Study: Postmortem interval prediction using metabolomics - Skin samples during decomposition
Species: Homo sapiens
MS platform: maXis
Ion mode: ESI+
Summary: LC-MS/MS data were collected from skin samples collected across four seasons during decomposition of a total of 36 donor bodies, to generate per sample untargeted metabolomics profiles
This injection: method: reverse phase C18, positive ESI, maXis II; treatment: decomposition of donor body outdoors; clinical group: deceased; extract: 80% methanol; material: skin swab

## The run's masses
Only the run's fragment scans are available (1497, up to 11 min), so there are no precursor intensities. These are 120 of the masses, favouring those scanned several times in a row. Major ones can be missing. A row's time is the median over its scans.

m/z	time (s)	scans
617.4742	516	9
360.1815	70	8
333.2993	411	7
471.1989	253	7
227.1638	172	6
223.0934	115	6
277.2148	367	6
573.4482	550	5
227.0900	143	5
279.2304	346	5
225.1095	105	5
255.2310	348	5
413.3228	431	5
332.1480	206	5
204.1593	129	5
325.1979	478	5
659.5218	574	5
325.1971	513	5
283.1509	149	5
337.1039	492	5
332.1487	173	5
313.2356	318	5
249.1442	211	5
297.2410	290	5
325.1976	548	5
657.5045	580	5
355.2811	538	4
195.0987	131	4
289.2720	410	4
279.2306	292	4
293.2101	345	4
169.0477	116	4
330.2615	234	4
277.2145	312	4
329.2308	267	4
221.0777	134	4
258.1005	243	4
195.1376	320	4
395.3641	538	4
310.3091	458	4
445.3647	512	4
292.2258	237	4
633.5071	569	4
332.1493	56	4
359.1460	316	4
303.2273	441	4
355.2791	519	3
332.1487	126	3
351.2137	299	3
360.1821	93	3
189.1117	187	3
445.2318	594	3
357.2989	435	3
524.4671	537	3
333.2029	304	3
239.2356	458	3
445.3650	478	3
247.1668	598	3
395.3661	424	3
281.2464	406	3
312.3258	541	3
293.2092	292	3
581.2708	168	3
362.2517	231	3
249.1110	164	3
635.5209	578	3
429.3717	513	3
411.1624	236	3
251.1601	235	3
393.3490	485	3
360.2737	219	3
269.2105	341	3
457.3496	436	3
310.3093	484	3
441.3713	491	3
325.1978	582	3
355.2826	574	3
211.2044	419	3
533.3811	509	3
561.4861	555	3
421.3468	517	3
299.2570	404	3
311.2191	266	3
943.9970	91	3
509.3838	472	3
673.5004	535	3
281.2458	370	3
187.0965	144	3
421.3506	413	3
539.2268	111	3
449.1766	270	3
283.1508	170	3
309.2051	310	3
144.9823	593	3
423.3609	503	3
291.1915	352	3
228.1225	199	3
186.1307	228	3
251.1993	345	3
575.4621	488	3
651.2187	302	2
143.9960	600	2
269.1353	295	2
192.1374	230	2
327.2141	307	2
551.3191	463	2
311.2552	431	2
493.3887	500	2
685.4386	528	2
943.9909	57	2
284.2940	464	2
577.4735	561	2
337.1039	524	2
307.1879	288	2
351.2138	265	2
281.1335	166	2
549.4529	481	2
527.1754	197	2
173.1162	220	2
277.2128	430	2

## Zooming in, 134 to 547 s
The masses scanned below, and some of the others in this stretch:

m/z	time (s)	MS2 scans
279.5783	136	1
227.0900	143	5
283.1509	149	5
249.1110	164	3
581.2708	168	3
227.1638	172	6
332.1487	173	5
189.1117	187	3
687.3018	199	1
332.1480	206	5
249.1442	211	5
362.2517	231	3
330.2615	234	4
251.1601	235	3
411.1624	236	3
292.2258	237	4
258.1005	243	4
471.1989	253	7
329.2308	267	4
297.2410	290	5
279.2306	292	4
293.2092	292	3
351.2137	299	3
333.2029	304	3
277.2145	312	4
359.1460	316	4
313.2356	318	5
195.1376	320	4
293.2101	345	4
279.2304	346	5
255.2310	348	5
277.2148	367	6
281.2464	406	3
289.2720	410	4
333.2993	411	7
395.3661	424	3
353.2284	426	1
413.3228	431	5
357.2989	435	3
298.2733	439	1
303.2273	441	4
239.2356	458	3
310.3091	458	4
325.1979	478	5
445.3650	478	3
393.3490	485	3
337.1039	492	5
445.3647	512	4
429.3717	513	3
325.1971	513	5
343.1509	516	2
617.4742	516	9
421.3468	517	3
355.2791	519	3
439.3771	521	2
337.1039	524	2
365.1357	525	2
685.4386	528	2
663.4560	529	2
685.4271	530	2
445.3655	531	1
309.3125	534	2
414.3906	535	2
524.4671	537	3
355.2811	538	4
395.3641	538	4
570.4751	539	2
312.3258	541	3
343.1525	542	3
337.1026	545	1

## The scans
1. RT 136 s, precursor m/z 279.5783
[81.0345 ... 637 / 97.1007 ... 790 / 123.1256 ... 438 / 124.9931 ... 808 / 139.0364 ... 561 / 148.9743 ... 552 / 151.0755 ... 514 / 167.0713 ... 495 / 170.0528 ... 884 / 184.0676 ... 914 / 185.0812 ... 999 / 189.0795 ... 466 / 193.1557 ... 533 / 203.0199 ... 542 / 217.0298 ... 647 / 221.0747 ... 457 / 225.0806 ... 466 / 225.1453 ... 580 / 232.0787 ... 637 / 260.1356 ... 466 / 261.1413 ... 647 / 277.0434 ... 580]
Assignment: Unknown.

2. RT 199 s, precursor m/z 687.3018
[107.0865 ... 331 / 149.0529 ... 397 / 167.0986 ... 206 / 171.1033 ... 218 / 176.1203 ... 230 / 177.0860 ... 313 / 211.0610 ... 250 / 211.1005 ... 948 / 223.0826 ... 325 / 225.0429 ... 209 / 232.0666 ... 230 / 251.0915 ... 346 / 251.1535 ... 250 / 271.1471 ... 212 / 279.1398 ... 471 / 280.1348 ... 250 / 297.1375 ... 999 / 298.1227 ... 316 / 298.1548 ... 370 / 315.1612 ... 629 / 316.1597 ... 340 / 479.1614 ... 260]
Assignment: By mass alone: 107.0865 C8H11+.

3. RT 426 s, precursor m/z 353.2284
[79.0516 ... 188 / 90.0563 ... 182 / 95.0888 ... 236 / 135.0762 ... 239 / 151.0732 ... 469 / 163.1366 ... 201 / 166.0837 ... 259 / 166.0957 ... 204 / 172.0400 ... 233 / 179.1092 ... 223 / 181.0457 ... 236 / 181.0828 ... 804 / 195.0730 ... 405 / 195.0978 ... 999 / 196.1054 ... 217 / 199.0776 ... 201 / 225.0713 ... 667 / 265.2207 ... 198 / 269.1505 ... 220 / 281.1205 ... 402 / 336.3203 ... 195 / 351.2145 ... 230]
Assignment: Best ion formula, uncertain: C18H34NaO5+. This spectrum alone may not be enough to confirm it.

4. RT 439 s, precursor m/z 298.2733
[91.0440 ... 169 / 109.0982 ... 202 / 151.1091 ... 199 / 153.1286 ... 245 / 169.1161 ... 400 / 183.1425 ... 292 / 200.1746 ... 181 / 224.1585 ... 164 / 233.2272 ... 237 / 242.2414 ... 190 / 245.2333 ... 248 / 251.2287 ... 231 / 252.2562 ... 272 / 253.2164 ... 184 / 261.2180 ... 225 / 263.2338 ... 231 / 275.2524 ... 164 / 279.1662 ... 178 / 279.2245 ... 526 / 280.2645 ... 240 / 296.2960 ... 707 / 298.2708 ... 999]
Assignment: Best ion formula, uncertain: C18H36NO2+.

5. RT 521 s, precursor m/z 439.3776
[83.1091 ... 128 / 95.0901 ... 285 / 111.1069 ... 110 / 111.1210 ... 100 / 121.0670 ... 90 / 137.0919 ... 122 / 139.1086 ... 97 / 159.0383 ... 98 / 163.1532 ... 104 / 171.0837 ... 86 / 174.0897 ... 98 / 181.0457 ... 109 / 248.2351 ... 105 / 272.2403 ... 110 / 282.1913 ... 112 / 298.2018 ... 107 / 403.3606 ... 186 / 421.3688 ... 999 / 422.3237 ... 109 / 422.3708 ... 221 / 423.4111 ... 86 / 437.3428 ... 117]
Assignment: Losses from the precursor: H2O to 421.3688, 2 H2O to 403.3606.

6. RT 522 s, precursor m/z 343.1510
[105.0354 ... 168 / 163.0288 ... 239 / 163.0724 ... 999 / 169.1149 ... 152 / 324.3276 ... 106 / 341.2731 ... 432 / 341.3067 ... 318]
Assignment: Best ion formula, uncertain: C20H23O5+. A better scan would help confirm this. Some main peaks are unassigned, so the spectrum may be mixed.

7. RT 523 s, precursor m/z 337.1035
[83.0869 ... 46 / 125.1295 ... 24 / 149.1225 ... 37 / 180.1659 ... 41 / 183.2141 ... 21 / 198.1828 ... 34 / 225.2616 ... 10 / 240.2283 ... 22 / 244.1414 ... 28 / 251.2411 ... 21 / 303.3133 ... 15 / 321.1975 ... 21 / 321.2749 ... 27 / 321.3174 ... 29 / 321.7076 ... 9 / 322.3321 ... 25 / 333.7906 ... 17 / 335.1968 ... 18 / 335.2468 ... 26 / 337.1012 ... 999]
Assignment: Composition C18H18NaO5+; not identified further. This ion alone may not settle the call.

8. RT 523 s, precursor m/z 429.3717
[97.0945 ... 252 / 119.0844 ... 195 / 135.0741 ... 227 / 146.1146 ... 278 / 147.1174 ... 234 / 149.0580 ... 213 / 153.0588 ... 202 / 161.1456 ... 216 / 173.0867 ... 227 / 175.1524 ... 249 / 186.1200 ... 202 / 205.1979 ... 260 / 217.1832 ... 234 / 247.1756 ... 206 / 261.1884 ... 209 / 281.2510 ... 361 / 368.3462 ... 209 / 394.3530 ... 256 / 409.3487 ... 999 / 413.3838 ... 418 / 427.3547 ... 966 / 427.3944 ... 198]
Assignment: By mass alone: 147.1174 C11H15+.

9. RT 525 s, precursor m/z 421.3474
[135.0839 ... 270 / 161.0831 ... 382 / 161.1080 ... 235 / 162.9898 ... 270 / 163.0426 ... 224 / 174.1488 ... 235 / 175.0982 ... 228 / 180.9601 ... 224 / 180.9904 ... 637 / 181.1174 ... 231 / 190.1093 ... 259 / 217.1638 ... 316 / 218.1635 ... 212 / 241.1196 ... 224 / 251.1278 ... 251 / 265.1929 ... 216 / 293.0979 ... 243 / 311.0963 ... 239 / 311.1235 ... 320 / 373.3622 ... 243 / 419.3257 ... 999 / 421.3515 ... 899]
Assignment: Best ion formula, uncertain: C30H45O+. A better scan would help confirm this. Some main peaks are unassigned, so the spectrum may be mixed.

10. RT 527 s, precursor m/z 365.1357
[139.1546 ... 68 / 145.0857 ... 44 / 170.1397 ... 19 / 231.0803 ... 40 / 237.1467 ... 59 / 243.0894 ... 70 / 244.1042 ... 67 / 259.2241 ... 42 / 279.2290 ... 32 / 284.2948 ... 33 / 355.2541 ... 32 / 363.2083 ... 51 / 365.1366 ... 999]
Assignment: Best ion formula, uncertain: C20H22NaO5+. This ion alone may not settle the call.

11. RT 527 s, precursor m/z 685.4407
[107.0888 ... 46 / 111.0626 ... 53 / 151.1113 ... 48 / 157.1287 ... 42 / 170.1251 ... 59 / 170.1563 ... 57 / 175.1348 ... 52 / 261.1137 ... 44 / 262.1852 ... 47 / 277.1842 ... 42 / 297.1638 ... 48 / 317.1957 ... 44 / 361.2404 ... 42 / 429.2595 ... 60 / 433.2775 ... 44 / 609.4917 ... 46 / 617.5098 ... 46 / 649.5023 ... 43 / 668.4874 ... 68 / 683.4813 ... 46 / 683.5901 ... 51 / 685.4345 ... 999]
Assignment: Best ion formula, uncertain: C42H63NaO4P+. This ion alone may not settle the call.

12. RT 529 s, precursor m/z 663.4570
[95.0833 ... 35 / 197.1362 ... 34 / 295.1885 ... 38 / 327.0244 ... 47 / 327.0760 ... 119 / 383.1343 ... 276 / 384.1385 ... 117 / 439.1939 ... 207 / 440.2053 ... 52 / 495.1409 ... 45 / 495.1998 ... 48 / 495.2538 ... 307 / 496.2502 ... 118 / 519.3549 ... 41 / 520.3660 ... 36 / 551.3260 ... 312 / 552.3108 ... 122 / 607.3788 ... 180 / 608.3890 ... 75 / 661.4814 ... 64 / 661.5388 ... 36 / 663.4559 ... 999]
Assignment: Best ion formula, uncertain: C42H64O4P+. A better scan would help confirm this.

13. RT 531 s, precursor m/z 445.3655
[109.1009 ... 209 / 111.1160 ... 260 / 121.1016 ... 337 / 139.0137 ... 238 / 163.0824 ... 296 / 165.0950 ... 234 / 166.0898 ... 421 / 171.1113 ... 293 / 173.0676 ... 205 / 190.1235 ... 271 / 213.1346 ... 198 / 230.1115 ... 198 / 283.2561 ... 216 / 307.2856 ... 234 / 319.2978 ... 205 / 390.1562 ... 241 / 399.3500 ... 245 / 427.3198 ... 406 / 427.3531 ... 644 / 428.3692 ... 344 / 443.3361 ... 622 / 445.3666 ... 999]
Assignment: Best ion formula, uncertain: C29H49O3+. Some main peaks are unassigned, so the spectrum may be mixed.

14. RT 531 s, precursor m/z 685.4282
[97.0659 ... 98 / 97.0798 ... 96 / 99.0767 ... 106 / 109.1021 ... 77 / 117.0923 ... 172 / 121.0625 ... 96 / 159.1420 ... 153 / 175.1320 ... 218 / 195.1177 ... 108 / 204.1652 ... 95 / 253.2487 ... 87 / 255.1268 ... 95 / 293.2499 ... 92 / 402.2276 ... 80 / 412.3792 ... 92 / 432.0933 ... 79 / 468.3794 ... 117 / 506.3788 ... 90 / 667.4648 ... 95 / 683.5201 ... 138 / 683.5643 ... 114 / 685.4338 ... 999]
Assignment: Best ion formula, uncertain: C42H63NaO4P+. This ion alone may not settle the call.

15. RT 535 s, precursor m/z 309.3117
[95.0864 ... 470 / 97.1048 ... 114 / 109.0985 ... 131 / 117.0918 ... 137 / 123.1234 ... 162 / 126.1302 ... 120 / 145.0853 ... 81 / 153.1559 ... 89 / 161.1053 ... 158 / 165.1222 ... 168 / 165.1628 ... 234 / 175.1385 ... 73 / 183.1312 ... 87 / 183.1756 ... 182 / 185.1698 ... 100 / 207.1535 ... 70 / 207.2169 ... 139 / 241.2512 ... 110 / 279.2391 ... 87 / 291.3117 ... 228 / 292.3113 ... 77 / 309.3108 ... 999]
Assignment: Losses from the precursor: C5H8 to 241.2512. By mass alone: 95.0864 C7H11+.

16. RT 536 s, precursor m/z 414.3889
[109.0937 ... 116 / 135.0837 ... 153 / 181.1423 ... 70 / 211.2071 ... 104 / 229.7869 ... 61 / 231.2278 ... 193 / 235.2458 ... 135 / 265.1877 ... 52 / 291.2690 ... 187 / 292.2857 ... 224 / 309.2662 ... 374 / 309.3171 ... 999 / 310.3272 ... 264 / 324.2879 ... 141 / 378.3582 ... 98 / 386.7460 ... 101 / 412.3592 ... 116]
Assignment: Best ion formula, uncertain: C25H52NO3+. A better scan would help confirm this.

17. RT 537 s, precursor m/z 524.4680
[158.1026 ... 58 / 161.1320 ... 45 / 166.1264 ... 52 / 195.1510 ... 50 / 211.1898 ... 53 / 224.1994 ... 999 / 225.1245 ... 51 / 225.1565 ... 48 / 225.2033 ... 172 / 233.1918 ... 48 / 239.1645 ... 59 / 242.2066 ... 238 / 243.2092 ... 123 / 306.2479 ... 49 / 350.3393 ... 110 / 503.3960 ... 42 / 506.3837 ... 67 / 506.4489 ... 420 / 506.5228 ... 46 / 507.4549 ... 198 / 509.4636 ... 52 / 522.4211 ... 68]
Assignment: Best ion formula, uncertain: C32H62NO4+. (p = 0.60).
Assigned peaks:
- m/z 161.1320 C12H17+
- m/z 224.1994 C14H26NO+
- m/z 233.1918 C16H25O+
- m/z 239.1645 C14H23O3+
- m/z 243.2092 C18H27+
- m/z 350.3393 C23H44NO+

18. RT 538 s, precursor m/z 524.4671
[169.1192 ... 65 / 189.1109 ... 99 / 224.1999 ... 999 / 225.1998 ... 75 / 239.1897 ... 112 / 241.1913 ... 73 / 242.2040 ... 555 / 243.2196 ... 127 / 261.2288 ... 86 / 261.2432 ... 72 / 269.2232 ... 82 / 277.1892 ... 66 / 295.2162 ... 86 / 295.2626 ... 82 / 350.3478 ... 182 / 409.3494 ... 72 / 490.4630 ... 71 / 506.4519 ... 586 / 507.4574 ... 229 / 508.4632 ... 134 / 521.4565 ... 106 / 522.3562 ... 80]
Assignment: Best ion formula, uncertain: C32H62NO4+. (p = 0.69).
Assigned peaks:
- m/z 189.1109 C9H17O4+
- m/z 224.1999 C14H26NO+
- m/z 261.2432 C15H33O3+
- m/z 295.2626 C19H35O2+
- m/z 506.4519 C32H60NO3+ (H2O lost)

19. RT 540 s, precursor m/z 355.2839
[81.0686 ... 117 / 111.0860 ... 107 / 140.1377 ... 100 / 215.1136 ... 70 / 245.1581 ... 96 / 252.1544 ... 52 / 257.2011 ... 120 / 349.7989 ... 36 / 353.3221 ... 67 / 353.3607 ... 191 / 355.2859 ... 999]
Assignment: Best ion formula, uncertain: C21H39O4+. A better scan would help confirm this.

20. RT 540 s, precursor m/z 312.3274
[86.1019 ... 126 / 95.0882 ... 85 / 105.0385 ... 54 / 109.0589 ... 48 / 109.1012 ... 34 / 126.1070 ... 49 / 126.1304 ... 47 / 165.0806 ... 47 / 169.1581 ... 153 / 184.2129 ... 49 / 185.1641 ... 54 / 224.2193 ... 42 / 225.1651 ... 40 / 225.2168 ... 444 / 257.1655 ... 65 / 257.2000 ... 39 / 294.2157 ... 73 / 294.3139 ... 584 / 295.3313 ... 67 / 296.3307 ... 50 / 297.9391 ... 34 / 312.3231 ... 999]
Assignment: Best ion formula, uncertain: C20H42NO+. A better scan would help confirm this.

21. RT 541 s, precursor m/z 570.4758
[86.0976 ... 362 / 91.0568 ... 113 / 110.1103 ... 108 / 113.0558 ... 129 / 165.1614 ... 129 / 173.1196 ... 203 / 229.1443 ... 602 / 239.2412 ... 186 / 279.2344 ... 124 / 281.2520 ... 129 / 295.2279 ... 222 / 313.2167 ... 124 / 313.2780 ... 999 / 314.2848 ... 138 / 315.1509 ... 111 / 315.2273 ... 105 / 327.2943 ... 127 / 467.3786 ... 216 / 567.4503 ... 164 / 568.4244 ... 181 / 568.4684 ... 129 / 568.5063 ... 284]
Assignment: By mass alone: 86.0976 C5H12N+.

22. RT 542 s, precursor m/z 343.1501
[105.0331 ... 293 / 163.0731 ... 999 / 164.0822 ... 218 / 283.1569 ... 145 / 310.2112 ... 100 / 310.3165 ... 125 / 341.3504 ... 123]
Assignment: Composition C20H23O5+; not identified further. A better scan would help confirm this. Some main peaks are unassigned, so the spectrum may be mixed.

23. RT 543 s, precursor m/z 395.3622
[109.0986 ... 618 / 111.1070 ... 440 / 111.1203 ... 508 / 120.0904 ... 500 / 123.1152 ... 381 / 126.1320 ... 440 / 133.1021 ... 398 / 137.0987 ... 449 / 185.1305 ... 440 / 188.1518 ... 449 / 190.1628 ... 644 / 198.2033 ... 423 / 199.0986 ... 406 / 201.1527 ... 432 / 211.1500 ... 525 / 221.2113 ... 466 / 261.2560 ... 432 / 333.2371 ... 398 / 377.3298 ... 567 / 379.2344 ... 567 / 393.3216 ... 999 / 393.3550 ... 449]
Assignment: Best ion formula, uncertain: C29H47+. A better scan would help confirm this. Some main peaks are unassigned, so the spectrum may be mixed.

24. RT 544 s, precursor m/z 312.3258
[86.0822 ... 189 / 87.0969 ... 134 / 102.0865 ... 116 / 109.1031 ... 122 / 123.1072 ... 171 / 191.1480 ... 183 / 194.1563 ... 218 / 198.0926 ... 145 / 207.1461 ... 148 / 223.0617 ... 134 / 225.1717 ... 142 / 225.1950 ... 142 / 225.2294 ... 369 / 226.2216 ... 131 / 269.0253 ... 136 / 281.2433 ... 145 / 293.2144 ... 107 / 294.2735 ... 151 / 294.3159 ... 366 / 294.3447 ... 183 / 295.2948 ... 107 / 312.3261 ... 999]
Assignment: Best ion formula, uncertain: C20H42NO+. A better scan would help confirm this. Some main peaks are unassigned, so the spectrum may be mixed.

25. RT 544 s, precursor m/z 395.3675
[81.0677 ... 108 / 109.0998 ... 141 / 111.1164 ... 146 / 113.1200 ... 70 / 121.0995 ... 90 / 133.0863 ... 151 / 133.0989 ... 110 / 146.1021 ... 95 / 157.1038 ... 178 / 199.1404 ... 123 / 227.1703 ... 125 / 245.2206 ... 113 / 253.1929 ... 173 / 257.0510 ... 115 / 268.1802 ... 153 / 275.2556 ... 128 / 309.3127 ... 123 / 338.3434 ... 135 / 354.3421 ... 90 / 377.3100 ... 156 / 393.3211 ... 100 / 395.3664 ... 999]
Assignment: Best ion formula, uncertain: C29H47+. A better scan would help confirm this. Some main peaks are unassigned, so the spectrum may be mixed.

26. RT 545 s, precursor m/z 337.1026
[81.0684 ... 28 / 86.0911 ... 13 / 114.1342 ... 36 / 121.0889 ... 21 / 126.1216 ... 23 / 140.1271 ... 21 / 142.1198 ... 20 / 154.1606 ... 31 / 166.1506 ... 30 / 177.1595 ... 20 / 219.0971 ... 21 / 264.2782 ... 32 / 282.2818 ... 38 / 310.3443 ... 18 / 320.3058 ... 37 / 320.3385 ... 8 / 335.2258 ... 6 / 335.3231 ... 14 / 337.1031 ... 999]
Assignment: Best ion formula, uncertain: C18H18NaO5+. This ion alone may not settle the call.

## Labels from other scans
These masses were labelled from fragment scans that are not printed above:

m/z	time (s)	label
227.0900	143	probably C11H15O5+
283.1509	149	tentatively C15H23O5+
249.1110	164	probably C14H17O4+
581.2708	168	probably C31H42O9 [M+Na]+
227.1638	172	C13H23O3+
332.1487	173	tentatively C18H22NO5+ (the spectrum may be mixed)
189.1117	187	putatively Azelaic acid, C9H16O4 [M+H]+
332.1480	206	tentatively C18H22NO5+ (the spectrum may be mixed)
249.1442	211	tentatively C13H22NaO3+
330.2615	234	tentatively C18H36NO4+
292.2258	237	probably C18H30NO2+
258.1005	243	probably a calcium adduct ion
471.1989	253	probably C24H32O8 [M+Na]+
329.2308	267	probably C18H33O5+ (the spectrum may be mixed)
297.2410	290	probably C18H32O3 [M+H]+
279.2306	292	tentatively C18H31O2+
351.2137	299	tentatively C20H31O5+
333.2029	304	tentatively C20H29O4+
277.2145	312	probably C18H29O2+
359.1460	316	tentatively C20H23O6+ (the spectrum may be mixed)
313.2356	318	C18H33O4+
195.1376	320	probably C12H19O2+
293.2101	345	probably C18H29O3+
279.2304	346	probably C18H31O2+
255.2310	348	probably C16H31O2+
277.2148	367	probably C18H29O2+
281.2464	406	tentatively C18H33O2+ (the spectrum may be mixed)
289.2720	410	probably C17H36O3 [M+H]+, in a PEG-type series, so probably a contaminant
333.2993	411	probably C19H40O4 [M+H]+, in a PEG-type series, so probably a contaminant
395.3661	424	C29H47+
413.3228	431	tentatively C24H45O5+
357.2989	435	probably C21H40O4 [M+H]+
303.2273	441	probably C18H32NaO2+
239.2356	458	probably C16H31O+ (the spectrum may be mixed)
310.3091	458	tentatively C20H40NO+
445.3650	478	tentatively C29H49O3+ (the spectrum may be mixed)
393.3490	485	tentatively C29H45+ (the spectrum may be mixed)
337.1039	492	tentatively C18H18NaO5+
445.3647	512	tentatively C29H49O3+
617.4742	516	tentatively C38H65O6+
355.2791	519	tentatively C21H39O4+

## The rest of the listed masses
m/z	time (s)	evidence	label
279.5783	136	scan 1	unknown
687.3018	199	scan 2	unknown
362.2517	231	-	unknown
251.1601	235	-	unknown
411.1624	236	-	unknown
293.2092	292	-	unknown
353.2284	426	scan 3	tentatively C18H34NaO5+
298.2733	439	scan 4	tentatively C18H36NO2+
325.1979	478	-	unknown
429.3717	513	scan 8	unknown
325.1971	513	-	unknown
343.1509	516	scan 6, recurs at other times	tentatively C20H23O5+ (the spectrum may be mixed) (perhaps background, or a peak's tail)
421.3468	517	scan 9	tentatively C30H45O+ (the spectrum may be mixed)
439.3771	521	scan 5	unknown
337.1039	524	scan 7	probably C18H18NaO5+
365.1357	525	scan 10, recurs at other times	tentatively C20H22NaO5+ (perhaps background, or a peak's tail)
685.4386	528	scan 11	tentatively C42H63NaO4P+
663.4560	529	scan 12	tentatively C42H64O4P+
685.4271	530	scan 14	tentatively C42H63NaO4P+
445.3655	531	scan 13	tentatively C29H49O3+ (the spectrum may be mixed)
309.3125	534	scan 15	unknown
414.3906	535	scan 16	tentatively C25H52NO3+
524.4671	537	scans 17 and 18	tentatively C32H62NO4+
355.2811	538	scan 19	tentatively C21H39O4+
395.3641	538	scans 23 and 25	tentatively C29H47+ (the spectrum may be mixed)
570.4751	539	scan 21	unknown
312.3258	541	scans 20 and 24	tentatively C20H42NO+
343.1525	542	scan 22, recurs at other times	probably C20H23O5+ (the spectrum may be mixed) (perhaps background, or a peak's tail)
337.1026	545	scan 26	tentatively C18H18NaO5+